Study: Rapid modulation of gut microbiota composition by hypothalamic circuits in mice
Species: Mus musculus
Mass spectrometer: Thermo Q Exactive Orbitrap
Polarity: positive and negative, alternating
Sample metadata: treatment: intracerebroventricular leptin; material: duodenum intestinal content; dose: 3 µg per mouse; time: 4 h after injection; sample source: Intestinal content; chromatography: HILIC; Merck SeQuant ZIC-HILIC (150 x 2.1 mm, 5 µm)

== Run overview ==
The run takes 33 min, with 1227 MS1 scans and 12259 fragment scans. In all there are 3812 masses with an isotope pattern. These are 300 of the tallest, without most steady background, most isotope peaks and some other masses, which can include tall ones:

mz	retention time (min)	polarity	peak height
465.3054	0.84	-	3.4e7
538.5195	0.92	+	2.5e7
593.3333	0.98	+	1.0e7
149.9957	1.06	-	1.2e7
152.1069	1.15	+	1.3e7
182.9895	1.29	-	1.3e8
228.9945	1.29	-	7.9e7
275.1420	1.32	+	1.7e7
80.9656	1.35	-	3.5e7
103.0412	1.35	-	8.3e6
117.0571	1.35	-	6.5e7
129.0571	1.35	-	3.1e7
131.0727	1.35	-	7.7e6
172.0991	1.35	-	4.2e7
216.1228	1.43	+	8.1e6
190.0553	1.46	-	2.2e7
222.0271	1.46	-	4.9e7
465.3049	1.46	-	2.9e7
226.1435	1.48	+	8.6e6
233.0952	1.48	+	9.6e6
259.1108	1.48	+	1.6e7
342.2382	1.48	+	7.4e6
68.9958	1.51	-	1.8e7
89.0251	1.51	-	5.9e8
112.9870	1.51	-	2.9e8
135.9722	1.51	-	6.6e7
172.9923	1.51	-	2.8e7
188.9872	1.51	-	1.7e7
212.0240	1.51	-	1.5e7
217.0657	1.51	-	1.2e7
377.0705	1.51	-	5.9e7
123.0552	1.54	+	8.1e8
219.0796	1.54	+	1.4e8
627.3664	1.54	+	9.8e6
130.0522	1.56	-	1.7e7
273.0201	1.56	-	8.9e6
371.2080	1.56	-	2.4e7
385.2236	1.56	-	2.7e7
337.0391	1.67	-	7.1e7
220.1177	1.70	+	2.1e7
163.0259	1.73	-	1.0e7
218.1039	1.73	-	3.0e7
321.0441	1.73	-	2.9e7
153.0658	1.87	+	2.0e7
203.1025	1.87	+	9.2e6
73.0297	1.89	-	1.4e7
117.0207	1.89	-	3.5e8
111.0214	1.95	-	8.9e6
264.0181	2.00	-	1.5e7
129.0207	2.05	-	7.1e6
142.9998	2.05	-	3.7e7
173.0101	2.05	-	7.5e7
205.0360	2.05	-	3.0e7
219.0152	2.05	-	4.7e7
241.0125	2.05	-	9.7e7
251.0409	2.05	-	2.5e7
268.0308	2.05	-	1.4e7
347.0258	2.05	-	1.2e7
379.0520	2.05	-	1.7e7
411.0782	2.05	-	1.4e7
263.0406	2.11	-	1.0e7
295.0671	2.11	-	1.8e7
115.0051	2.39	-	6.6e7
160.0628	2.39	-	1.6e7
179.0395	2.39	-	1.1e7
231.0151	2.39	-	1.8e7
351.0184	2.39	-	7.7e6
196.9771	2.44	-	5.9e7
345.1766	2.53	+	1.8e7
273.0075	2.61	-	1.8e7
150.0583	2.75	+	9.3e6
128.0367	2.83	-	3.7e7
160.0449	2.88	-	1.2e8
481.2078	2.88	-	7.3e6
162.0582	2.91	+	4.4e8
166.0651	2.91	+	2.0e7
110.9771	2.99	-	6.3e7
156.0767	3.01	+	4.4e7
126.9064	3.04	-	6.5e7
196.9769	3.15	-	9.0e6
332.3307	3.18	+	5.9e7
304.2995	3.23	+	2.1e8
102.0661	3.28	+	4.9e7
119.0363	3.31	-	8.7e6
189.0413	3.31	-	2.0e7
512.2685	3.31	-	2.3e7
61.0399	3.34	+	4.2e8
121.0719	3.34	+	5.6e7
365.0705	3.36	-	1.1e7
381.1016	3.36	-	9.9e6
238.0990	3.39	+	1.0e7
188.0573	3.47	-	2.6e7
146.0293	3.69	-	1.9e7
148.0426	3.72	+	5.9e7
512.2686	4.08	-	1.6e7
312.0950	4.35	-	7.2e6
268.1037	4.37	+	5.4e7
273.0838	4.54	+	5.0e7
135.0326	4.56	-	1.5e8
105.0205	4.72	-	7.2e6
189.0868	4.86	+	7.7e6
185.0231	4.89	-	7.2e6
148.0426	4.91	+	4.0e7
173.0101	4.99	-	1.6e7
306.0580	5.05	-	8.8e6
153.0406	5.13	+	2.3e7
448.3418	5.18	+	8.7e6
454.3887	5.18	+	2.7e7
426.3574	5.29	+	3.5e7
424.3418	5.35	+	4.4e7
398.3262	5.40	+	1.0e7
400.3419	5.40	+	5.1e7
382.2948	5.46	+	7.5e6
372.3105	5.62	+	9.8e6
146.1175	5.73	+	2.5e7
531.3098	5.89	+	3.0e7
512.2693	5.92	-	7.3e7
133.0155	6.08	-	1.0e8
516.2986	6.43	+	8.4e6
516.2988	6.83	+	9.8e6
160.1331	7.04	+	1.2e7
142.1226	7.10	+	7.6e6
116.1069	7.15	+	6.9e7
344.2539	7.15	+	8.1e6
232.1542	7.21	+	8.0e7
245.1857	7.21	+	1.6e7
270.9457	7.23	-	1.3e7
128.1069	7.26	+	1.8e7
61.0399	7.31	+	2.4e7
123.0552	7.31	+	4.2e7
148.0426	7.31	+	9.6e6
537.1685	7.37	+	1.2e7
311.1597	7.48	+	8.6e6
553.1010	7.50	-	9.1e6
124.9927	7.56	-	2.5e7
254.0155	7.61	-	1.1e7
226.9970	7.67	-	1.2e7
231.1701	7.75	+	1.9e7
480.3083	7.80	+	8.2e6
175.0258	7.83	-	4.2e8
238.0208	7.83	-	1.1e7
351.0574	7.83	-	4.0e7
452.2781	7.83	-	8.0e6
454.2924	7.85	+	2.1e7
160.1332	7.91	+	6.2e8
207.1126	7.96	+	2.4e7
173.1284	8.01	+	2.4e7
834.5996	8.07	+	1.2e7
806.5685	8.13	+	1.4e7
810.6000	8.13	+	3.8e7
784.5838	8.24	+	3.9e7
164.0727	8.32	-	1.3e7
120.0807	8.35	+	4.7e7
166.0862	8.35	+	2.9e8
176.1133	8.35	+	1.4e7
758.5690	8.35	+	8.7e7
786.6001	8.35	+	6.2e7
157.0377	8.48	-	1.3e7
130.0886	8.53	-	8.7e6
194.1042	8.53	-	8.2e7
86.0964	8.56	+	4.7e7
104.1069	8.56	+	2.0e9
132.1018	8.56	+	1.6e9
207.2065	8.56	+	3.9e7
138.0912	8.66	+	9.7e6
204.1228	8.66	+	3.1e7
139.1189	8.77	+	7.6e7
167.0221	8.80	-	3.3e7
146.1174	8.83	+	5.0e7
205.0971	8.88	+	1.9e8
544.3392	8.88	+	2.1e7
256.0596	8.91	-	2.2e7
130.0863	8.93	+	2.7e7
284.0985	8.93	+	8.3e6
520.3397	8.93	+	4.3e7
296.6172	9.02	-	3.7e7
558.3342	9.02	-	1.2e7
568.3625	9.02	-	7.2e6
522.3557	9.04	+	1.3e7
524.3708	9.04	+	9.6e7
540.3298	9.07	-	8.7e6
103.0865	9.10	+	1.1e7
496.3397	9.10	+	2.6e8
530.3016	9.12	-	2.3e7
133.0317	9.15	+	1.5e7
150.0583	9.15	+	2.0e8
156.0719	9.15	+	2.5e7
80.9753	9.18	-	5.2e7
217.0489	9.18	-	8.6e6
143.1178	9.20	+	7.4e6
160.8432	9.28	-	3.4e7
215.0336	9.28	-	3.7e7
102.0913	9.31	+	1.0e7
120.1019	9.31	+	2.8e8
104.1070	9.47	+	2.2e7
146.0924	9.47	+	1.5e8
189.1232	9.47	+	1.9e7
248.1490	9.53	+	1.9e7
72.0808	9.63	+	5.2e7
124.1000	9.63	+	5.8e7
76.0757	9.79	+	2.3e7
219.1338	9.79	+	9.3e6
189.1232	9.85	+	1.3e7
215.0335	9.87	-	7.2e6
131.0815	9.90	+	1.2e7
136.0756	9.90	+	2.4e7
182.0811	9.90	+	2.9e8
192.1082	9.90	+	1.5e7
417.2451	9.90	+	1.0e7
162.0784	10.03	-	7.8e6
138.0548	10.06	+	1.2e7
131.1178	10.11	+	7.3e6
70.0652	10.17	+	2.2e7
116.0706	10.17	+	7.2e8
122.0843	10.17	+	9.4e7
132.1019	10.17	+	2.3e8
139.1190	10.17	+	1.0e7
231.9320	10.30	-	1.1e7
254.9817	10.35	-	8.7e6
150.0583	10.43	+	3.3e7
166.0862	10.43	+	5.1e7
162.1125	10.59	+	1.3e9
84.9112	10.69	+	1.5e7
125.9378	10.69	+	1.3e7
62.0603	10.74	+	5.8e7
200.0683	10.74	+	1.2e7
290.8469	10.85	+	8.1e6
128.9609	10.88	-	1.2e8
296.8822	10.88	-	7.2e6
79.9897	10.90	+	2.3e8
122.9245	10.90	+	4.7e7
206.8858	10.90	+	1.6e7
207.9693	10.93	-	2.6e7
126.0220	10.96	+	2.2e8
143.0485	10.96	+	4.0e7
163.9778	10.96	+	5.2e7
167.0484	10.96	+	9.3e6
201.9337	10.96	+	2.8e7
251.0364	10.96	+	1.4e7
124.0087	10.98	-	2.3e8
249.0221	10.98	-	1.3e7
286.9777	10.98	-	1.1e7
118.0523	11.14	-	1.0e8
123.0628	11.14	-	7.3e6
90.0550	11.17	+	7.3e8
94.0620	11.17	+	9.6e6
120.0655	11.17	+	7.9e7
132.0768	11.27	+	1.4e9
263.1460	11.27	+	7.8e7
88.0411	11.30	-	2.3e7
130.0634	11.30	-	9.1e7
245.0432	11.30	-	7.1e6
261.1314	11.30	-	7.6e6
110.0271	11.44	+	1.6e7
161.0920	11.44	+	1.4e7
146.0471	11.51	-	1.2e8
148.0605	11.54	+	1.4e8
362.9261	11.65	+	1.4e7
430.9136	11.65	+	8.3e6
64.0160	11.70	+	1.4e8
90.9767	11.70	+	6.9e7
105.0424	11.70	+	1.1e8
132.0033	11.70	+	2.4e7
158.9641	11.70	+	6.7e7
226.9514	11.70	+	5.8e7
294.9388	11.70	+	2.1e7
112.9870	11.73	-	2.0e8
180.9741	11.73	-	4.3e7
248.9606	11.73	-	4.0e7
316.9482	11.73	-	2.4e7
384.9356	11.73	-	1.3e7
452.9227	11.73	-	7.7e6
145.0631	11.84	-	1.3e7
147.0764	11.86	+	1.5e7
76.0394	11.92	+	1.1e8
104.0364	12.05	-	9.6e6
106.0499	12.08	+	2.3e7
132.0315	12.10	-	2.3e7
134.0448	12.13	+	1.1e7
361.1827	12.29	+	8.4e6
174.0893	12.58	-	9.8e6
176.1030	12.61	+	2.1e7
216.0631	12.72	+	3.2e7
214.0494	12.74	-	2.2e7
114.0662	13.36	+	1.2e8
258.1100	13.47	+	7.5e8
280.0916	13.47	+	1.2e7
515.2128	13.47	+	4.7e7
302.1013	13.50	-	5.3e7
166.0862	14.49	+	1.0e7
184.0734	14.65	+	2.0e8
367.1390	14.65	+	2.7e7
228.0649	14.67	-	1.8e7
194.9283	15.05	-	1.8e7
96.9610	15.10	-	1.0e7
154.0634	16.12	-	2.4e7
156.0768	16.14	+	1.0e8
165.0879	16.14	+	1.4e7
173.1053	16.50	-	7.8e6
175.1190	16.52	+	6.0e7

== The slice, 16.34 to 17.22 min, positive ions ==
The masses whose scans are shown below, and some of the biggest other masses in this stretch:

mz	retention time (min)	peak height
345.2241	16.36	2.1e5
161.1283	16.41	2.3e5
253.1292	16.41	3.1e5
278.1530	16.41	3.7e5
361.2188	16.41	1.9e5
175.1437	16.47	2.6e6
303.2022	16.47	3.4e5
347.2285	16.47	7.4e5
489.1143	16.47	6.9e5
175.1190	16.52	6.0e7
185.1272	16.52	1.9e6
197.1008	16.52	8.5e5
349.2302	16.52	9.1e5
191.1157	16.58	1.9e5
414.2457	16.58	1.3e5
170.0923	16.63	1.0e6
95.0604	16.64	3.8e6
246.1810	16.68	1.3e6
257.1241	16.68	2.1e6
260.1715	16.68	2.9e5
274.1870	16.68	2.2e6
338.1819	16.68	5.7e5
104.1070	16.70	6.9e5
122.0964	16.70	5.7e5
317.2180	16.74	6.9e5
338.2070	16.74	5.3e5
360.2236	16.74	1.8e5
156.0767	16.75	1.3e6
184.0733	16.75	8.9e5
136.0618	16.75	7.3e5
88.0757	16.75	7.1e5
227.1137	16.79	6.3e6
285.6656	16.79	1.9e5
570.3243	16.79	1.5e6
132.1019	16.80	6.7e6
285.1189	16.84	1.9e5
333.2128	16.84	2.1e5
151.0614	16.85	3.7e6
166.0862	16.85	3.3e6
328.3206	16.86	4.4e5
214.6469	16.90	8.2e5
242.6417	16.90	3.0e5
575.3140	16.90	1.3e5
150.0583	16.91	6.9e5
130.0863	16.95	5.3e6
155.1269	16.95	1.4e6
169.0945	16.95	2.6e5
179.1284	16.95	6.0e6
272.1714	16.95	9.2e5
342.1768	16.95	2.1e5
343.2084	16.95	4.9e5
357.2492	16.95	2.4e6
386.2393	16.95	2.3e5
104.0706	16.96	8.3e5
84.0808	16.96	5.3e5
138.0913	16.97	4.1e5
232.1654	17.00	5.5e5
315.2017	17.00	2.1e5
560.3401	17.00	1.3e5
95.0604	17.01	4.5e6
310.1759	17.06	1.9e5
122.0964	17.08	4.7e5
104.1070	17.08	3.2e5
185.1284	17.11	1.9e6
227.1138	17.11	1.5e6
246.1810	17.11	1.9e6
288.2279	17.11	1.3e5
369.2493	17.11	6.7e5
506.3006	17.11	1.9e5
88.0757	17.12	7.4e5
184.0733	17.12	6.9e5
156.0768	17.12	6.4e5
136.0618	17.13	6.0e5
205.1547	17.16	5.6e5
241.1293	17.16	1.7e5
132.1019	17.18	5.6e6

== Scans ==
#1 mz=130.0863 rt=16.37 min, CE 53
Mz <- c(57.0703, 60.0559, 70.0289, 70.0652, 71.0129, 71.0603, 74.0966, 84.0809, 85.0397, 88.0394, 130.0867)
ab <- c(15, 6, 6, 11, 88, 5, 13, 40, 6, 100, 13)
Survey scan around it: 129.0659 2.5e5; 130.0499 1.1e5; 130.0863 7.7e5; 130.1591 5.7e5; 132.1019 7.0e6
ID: Ion C6H12NO2+, likely [M+H]+ of C6H11NO2; structure open.
Candidates for C6H11NO2 [M+H]+, with the chance of each: CC(C)NC(=O)C=CO (in silico) (9%); 3-propoxyprop-2-enamide, CCCOC=CC(N)=O (3%); 3-hydroxy-N-propylprop-2-enamide, CCCNC(=O)C=CO (3%); not listed (85%)
Assigned peaks: m/z 130.0867 C6H12NO2+ (precursor); m/z 88.0394 C3H6NO2+ (C3H6 lost); m/z 84.0809 C5H10N+ (CH2O2 lost); m/z 74.0966 C4H12N+ (C2O2 lost); m/z 71.0129 C3H3O2+ (C3H9N lost); m/z 70.0652 C4H8N+ (C2H4O2 lost); m/z 70.0289 C3H4NO+ (C3H8O lost); m/z 57.0703 C4H9+ (C2H3NO2 lost)

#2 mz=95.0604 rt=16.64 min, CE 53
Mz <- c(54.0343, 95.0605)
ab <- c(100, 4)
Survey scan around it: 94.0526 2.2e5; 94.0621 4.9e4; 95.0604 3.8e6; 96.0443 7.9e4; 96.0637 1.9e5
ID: The ion is C5H7N2+. Possibly formed in the source.
Assigned peaks: m/z 95.0605 C5H7N2+ (precursor); m/z 54.0343 C3H4N+ (C2H3N lost)

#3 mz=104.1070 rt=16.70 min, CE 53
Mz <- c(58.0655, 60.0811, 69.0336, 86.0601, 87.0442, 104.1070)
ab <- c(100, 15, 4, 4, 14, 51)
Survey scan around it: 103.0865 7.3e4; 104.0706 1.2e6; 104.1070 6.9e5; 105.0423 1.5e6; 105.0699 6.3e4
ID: The ion is C5H14NO+. Possibly formed in the source.
Assigned peaks: m/z 104.1070 C5H14NO+ (precursor); m/z 60.0811 C3H10N+ (C2H4O lost); m/z 58.0655 C3H8N+ (C2H6O lost)

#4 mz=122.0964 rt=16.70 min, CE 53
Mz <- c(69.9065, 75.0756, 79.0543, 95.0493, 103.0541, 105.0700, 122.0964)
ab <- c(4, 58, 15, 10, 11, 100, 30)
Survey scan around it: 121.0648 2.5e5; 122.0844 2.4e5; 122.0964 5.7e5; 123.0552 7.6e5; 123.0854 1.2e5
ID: The ion is C8H12N+.
Assigned peaks: m/z 122.0964 C8H12N+ (precursor); m/z 105.0700 C8H9+ (NH3 lost); m/z 79.0543 C6H7+ (C2H5N lost)

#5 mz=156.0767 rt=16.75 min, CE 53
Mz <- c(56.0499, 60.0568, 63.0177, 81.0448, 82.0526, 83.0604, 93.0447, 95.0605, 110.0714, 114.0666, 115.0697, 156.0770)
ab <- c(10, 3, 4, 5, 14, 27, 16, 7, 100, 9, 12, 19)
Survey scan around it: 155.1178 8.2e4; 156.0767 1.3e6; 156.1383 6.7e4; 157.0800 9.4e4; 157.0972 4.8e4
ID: [M+H]+ of histidine (C6H9N3O2); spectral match. NC(Cc1c[nH]cn1)C(=O)O.
Assigned peaks: m/z 156.0770 C6H10N3O2+ (precursor); m/z 110.0714 C5H8N3+ histidine immonium; m/z 95.0605 C5H7N2+ (CH3NO2 lost); m/z 93.0447 C5H5N2+ (CH5NO2 lost); m/z 83.0604 C4H7N2+ (*Cc1c[nH]cn1); m/z 81.0448 C4H5N2+ (*Cc1c[nH]cn1); m/z 56.0499 C3H6N+ (C3H4N2O2 lost)

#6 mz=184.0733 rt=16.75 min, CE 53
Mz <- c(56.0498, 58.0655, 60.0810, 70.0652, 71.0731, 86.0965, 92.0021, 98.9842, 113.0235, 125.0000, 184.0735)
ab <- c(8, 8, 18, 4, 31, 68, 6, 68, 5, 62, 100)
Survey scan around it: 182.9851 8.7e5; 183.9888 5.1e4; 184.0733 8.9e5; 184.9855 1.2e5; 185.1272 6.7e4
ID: The ion is C5H15NO4P+.
Assigned peaks: m/z 184.0735 C5H15NO4P+ (precursor); m/z 125.0000 C2H6O4P+ (C3H9N lost); m/z 98.9842 H4O4P+ (C5H11N lost); m/z 86.0965 C5H12N+ (H3PO4 lost); m/z 70.0652 C4H8N+; m/z 60.0810 C3H10N+ (C2H5O4P lost); m/z 58.0655 C3H8N+ (C2H7O4P lost); m/z 56.0498 C3H6N+

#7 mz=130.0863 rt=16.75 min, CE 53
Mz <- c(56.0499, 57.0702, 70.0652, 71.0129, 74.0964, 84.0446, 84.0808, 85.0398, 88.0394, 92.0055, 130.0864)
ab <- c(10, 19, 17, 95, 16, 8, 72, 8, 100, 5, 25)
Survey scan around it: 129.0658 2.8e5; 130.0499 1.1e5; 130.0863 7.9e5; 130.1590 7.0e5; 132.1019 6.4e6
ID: Ion C6H12NO2+, likely [M+H]+ of C6H11NO2; structure open.
Candidates for C6H11NO2 [M+H]+, with the chance of each: Pipecolic acid, O=C(O)C1CCCCN1 (33%); 2-iminohexanoic acid, CCCCC(=N)C(=O)O (4%); not listed (63%)
Assigned peaks: m/z 130.0864 C6H12NO2+ (precursor); m/z 88.0394 C3H6NO2+ (C3H6 lost); m/z 84.0808 C5H10N+ (CH2O2 lost); m/z 84.0446 C4H6NO+ (C2H6O lost); m/z 74.0964 C4H12N+ (C2O2 lost); m/z 71.0129 C3H3O2+ (C3H9N lost); m/z 70.0652 C4H8N+ (C2H4O2 lost); m/z 57.0702 C4H9+ (C2H3NO2 lost); m/z 56.0499 C3H6N+ (C3H6O2 lost)

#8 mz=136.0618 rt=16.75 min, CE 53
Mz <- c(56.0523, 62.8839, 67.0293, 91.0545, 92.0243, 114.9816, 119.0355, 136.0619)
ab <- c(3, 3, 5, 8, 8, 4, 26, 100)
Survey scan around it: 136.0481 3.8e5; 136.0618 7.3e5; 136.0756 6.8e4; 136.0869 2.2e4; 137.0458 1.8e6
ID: The ion is C5H6N5+.
Assigned peaks: m/z 136.0619 C5H6N5+ (precursor); m/z 119.0355 C5H3N4+ (NH3 lost); m/z 92.0243 C4H2N3+ (CH4N2 lost); m/z 67.0293 C3H3N2+ (C2H3N3 lost)

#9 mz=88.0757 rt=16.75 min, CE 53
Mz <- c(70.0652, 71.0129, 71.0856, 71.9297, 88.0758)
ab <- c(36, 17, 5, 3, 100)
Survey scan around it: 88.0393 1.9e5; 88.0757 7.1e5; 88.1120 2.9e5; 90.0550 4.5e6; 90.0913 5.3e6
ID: Ion C4H10NO+, likely [M+H]+ of C4H9NO; structure open.
Candidates for C4H9NO [M+H]+, with the chance of each: 2-(1-Aziridinyl)ethanol, OCCN1CC1 (32%); pyrrolidin-3-ol, OC1CCNC1 (6%); 3-aminobutan-2-one, CC(=O)C(C)N (5%); not listed (57%)
Assigned peaks: m/z 88.0758 C4H10NO+ (precursor); m/z 70.0652 C4H8N+ (H2O lost)

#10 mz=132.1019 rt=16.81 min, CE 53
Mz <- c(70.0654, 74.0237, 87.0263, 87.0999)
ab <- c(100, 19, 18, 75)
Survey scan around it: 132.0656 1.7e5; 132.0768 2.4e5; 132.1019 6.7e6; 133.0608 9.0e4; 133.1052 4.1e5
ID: The ion is C6H14NO2+.
Assigned peaks: m/z 74.0237 C2H4NO2+ (C4H10 lost); m/z 70.0654 C4H8N+ (C2H6O2 lost)

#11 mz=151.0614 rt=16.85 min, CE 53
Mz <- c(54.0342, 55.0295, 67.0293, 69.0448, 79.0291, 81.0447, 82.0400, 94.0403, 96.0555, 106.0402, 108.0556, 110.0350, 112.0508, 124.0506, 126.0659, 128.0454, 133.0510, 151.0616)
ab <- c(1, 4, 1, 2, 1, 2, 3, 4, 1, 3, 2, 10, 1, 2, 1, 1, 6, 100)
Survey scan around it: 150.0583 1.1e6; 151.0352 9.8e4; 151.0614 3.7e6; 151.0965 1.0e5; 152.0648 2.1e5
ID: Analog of Hypoxanthine (O=c1[nH]cnc2[nH]cnc12); mass difference +14.0157, +CH2. So [M+H]+ of C6H6N4O. Treat the relationship as a lead only.
Assigned peaks: m/z 151.0616 C6H7N4O+ (precursor); m/z 133.0510 C6H5N4+ (H2O lost); m/z 124.0506 C5H6N3O+ (HCN lost); m/z 110.0350 C4H4N3O+ (C2H3N lost); m/z 108.0556 C5H6N3+ (HNCO lost); m/z 106.0402 C5H4N3+ (CH3NO lost); m/z 96.0555 C4H6N3+ (C2HNO lost); m/z 94.0403 C4H4N3+ (C2H3NO lost); m/z 82.0400 C3H4N3+ (C3H3NO lost); m/z 81.0447 C4H5N2+ (C2H2N2O lost); m/z 79.0291 C4H3N2+ (C2H4N2O lost); m/z 69.0448 C3H5N2+ (C3H2N2O lost); m/z 67.0293 C3H3N2+ (C3H4N2O lost); m/z 55.0295 C2H3N2+ (C4H4N2O lost); m/z 54.0342 C3H4N+ (C3H3N3O lost)

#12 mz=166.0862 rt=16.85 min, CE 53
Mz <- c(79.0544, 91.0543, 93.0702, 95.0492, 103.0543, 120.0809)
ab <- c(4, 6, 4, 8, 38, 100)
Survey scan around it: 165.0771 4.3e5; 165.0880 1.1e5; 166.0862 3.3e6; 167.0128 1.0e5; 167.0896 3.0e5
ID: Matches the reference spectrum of Phenylalanine. Formula C9H11NO2, ion [M+H]+, structure NC(Cc1ccccc1)C(=O)O.
Assigned peaks: m/z 120.0809 C8H10N+ phenylalanine immonium; m/z 103.0543 C8H7+ (CH5NO2 lost); m/z 95.0492 C6H7O+ (C3H5NO lost); m/z 93.0702 C7H9+ (*Cc1ccccc1); m/z 91.0543 C7H7+ benzyl/tropylium; m/z 79.0544 C6H7+ (*c1ccccc1)

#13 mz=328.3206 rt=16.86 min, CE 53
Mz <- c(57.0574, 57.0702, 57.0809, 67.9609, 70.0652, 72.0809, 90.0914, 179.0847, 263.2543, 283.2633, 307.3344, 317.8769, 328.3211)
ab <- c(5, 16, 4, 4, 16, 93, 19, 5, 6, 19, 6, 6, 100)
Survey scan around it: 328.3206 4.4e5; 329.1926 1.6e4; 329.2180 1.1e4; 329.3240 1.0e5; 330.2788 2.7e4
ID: Ion C20H42NO2+, likely [M+H]+ of C20H41NO2; structure open. Class: Fatty Acyls.
Candidates for C20H41NO2 [M+H]+, with the chance of each: 2-(dimethylamino)ethyl hexadecanoate, CCCCCCCCCCCCCCCC(=O)OCCN(C)C (16%); 1-(dimethylamino)ethyl hexadecanoate, CCCCCCCCCCCCCCCC(=O)OC(C)N(C)C (9%); not listed (75%)
Assigned peaks: m/z 328.3211 C20H42NO2+ (precursor); m/z 283.2633 C18H35O2+ (C2H7N lost); m/z 90.0914 C4H12NO+; m/z 72.0809 C4H10N+; m/z 70.0652 C4H8N+; m/z 57.0702 C4H9+

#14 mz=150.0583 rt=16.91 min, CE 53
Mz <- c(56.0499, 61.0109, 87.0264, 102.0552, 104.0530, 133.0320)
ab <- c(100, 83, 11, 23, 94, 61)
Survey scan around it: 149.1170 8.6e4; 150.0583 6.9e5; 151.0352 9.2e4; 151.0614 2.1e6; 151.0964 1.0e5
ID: Methionine, C5H11NO2S, [M+H]+, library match (level 2). SMILES CSCCC(N)C(=O)O.
Assigned peaks: m/z 133.0320 C5H9O2S+ (NH3 lost); m/z 104.0530 C4H10NS+ (CH2O2 lost); m/z 102.0552 C4H8NO2+ (CH4S lost); m/z 87.0264 C4H7S+ (CH5NO2 lost); m/z 61.0109 C2H5S+ (C3H7NO2 lost); m/z 56.0499 C3H6N+ (C2H6O2S lost)

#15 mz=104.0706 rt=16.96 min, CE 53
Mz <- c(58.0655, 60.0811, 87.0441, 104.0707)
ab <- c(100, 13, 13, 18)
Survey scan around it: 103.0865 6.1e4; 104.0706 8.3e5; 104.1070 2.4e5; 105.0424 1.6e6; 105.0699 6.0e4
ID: Ion C4H10NO2+, likely [M+H]+ of C4H9NO2; structure open.
Assigned peaks: m/z 104.0707 C4H10NO2+ (precursor); m/z 87.0441 C4H7O2+ (NH3 lost); m/z 60.0811 C3H10N+ (CO2 lost); m/z 58.0655 C3H8N+ (CH2O2 lost)

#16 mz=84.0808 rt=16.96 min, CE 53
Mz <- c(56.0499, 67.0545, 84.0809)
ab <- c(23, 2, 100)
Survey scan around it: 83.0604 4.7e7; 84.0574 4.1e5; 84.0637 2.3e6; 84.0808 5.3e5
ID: The ion is C5H10N+. Possibly formed in the source.
Assigned peaks: m/z 84.0809 C5H10N+ (precursor); m/z 67.0545 C5H7+ (NH3 lost); m/z 56.0499 C3H6N+ (C2H4 lost)

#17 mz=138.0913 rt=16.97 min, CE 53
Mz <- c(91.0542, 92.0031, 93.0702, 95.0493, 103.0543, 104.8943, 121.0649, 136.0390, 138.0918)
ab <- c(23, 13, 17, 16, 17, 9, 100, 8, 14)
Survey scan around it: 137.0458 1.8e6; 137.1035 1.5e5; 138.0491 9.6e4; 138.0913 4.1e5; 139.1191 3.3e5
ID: The ion is C8H12NO+.
Assigned peaks: m/z 138.0918 C8H12NO+ (precursor); m/z 121.0649 C8H9O+ (NH3 lost); m/z 103.0543 C8H7+ (H2O + NH3 lost); m/z 95.0493 C6H7O+ (C2H5N lost); m/z 93.0702 C7H9+ (CH3NO lost); m/z 91.0542 C7H7+ (CH5NO lost)

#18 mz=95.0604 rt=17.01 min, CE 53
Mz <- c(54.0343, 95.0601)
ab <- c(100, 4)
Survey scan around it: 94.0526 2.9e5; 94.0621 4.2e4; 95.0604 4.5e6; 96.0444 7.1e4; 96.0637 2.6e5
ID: The ion is C5H7N2+.
Assigned peaks: m/z 95.0601 C5H7N2+ (precursor); m/z 54.0343 C3H4N+ (C2H3N lost)

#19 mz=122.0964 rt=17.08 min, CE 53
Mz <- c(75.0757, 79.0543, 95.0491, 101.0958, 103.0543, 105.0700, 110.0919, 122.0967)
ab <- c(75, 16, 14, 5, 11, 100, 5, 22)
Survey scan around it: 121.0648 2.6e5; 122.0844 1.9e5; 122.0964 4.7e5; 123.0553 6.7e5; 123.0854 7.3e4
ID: The ion is C8H12N+.
Assigned peaks: m/z 122.0967 C8H12N+ (precursor); m/z 105.0700 C8H9+ (NH3 lost); m/z 79.0543 C6H7+ (C2H5N lost)

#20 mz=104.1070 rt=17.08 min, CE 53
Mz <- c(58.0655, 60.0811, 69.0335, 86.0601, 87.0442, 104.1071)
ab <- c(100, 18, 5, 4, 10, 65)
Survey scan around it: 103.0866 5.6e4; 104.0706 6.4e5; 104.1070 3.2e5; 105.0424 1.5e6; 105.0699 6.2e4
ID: The ion is C5H14NO+.
Assigned peaks: m/z 104.1071 C5H14NO+ (precursor); m/z 60.0811 C3H10N+ (C2H4O lost); m/z 58.0655 C3H8N+ (C2H6O lost)

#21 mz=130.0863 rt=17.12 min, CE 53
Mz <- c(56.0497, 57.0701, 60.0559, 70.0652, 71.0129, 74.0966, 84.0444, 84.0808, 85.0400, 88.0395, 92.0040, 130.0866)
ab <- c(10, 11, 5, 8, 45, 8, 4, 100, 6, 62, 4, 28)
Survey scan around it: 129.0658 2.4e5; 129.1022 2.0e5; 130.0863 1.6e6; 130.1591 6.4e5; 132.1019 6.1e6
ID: The ion is C6H12NO2+.
Assigned peaks: m/z 130.0866 C6H12NO2+ (precursor); m/z 88.0395 C3H6NO2+ (C3H6 lost); m/z 84.0808 C5H10N+ (CH2O2 lost); m/z 74.0966 C4H12N+ (C2O2 lost); m/z 71.0129 C3H3O2+ (C3H9N lost); m/z 70.0652 C4H8N+ (C2H4O2 lost); m/z 57.0701 C4H9+ (C2H3NO2 lost); m/z 56.0497 C3H6N+ (C3H6O2 lost)

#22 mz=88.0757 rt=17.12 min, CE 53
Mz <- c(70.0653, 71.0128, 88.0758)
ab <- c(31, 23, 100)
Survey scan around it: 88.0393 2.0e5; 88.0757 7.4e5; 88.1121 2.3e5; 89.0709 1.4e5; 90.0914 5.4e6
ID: Ion C4H10NO+, likely [M+H]+ of C4H9NO; structure open.
Candidates for C4H9NO [M+H]+, with the chance of each: 2-(1-Aziridinyl)ethanol, OCCN1CC1 (15%); pyrrolidin-3-ol, OC1CCNC1 (6%); Morpholine, C1COCCN1 (6%); 3-aminobutan-2-one, CC(=O)C(C)N (4%); not listed (69%)
Assigned peaks: m/z 88.0758 C4H10NO+ (precursor); m/z 70.0653 C4H8N+ (H2O lost)

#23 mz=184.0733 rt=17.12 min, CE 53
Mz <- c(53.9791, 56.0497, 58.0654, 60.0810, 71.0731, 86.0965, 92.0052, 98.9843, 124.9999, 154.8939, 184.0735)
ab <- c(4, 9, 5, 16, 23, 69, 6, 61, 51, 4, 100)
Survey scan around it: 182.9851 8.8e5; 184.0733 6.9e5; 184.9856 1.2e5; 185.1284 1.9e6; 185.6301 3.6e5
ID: The ion is C5H15NO4P+.
Assigned peaks: m/z 184.0735 C5H15NO4P+ (precursor); m/z 124.9999 C2H6O4P+ (C3H9N lost); m/z 98.9843 H4O4P+ (C5H11N lost); m/z 86.0965 C5H12N+ (H3PO4 lost); m/z 60.0810 C3H10N+ (C2H5O4P lost); m/z 58.0654 C3H8N+ (C2H7O4P lost); m/z 56.0497 C3H6N+

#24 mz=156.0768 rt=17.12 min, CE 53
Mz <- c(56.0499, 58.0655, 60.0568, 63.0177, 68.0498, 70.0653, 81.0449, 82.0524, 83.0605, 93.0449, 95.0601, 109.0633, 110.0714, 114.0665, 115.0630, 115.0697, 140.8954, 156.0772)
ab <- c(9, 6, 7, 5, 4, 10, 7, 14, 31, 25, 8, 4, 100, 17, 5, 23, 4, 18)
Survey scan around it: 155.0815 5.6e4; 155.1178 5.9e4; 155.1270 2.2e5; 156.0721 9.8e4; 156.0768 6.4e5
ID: C6H9N3O2, [M+H]+: histidine or an isomer (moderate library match). NC(Cc1c[nH]cn1)C(=O)O.
Assigned peaks: m/z 156.0772 C6H10N3O2+ (precursor); m/z 110.0714 C5H8N3+ (CH2O2 lost); m/z 95.0601 C5H7N2+ (CH3NO2 lost); m/z 93.0449 C5H5N2+ (CH5NO2 lost); m/z 83.0605 C4H7N2+ (C2H3NO2 lost); m/z 81.0449 C4H5N2+ (C2H5NO2 lost); m/z 68.0498 C4H6N+ (C2H4N2O2 lost); m/z 56.0499 C3H6N+ (C3H4N2O2 lost)

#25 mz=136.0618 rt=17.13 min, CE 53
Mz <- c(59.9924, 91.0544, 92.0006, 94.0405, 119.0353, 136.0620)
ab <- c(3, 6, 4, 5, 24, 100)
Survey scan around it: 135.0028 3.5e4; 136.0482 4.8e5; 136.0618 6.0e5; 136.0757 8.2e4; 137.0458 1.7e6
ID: The ion is C5H6N5+.
Assigned peaks: m/z 136.0620 C5H6N5+ (precursor); m/z 119.0353 C5H3N4+ (NH3 lost); m/z 94.0405 C4H4N3+ (CH2N2 lost)

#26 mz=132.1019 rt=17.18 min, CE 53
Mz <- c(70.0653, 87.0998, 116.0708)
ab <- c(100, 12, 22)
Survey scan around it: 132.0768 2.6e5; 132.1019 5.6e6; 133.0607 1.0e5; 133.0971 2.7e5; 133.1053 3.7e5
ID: Ion C6H14NO2+, likely [M+H]+ of C6H13NO2; structure open.
Candidates for C6H13NO2 [M+H]+, with the chance of each: Leucine, CC(C)CC(N)C(=O)O (19%); not listed (81%)
Assigned peaks: m/z 116.0708 C5H10NO2+ (CH4 lost); m/z 70.0653 C4H8N+ (C2H6O2 lost)

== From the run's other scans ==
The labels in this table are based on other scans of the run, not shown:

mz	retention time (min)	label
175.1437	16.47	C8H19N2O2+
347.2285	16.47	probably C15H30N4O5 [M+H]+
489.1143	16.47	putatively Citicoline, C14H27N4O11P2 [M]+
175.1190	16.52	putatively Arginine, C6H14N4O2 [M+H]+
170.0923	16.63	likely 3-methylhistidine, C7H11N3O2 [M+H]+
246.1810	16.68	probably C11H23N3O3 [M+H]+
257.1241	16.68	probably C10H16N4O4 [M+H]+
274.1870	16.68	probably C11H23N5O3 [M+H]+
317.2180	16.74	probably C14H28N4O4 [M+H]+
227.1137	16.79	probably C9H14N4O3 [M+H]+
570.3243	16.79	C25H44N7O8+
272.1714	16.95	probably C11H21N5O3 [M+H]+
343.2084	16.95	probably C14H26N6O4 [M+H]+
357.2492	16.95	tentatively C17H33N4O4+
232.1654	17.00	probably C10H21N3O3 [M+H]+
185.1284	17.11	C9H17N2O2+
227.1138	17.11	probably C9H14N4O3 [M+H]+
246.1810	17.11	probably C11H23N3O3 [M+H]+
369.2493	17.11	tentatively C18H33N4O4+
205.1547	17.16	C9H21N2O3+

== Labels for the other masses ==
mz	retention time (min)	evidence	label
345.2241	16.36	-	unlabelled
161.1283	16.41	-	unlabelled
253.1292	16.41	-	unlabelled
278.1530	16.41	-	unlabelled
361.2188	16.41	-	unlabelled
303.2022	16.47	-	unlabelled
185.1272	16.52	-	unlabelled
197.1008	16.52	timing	probably [M+Na]+ of the molecule that gives 175.1190 (putatively Arginine)
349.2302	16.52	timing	probably [2M+H]+ of the molecule that gives 175.1190 (putatively Arginine)
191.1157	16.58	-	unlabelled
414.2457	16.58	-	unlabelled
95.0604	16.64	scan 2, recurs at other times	C5H7N2+ (perhaps background, or a peak's tail)
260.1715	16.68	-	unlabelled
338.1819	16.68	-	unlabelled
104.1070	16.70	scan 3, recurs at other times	C5H14NO+ (perhaps background, or a peak's tail)
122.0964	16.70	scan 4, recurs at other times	C8H12N+ (perhaps background, or a peak's tail)
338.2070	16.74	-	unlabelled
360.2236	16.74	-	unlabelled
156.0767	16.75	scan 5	putatively histidine, C6H9N3O2 [M+H]+
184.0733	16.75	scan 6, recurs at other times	C5H15NO4P+ (perhaps background, or a peak's tail)
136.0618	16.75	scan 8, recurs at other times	C5H6N5+ (perhaps background, or a peak's tail)
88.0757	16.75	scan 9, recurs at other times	probably C4H9NO [M+H]+ (perhaps background, or a peak's tail)
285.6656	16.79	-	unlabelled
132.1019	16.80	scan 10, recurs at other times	C6H14NO2+ (perhaps background, or a peak's tail)
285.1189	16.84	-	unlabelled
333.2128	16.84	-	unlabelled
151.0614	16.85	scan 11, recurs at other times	probably C6H6N4O [M+H]+ (perhaps background, or a peak's tail)
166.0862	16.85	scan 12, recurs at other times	putatively Phenylalanine, C9H11NO2 [M+H]+ (perhaps background, or a peak's tail)
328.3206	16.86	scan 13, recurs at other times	probably C20H41NO2 [M+H]+ (perhaps background, or a peak's tail)
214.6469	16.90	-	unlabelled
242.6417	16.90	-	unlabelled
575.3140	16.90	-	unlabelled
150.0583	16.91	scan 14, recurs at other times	putatively Methionine, C5H11NO2S [M+H]+ (perhaps background, or a peak's tail)
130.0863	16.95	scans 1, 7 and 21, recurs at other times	probably C6H11NO2 [M+H]+ (perhaps background, or a peak's tail)
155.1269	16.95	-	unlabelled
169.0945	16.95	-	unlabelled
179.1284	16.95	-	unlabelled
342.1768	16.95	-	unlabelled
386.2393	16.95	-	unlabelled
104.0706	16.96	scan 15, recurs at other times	probably C4H9NO2 [M+H]+ (perhaps background, or a peak's tail)
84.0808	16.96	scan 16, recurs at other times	C5H10N+ (perhaps background, or a peak's tail)
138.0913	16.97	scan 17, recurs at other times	C8H12NO+ (perhaps background, or a peak's tail)
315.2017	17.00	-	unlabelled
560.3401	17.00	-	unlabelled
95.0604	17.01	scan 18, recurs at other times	C5H7N2+ (perhaps background, or a peak's tail)
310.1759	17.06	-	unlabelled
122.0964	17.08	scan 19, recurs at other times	C8H12N+ (perhaps background, or a peak's tail)
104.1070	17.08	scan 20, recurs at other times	C5H14NO+ (perhaps background, or a peak's tail)
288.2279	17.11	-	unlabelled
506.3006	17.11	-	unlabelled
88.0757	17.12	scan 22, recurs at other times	probably C4H9NO [M+H]+ (perhaps background, or a peak's tail)
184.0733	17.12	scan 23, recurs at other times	C5H15NO4P+ (perhaps background, or a peak's tail)
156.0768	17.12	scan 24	tentatively histidine or an isomer, C6H9N3O2 [M+H]+
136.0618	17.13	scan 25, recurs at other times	C5H6N5+ (perhaps background, or a peak's tail)
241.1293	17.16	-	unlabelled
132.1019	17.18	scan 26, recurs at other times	probably C6H13NO2 [M+H]+ (perhaps background, or a peak's tail)

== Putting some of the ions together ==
- At 16.52 min, 3 masses probably come from one molecule, putatively Arginine (C6H14N4O2): 175.1190 [M+H]+, 197.1008 [M+Na]+ and 349.2302 [2M+H]+.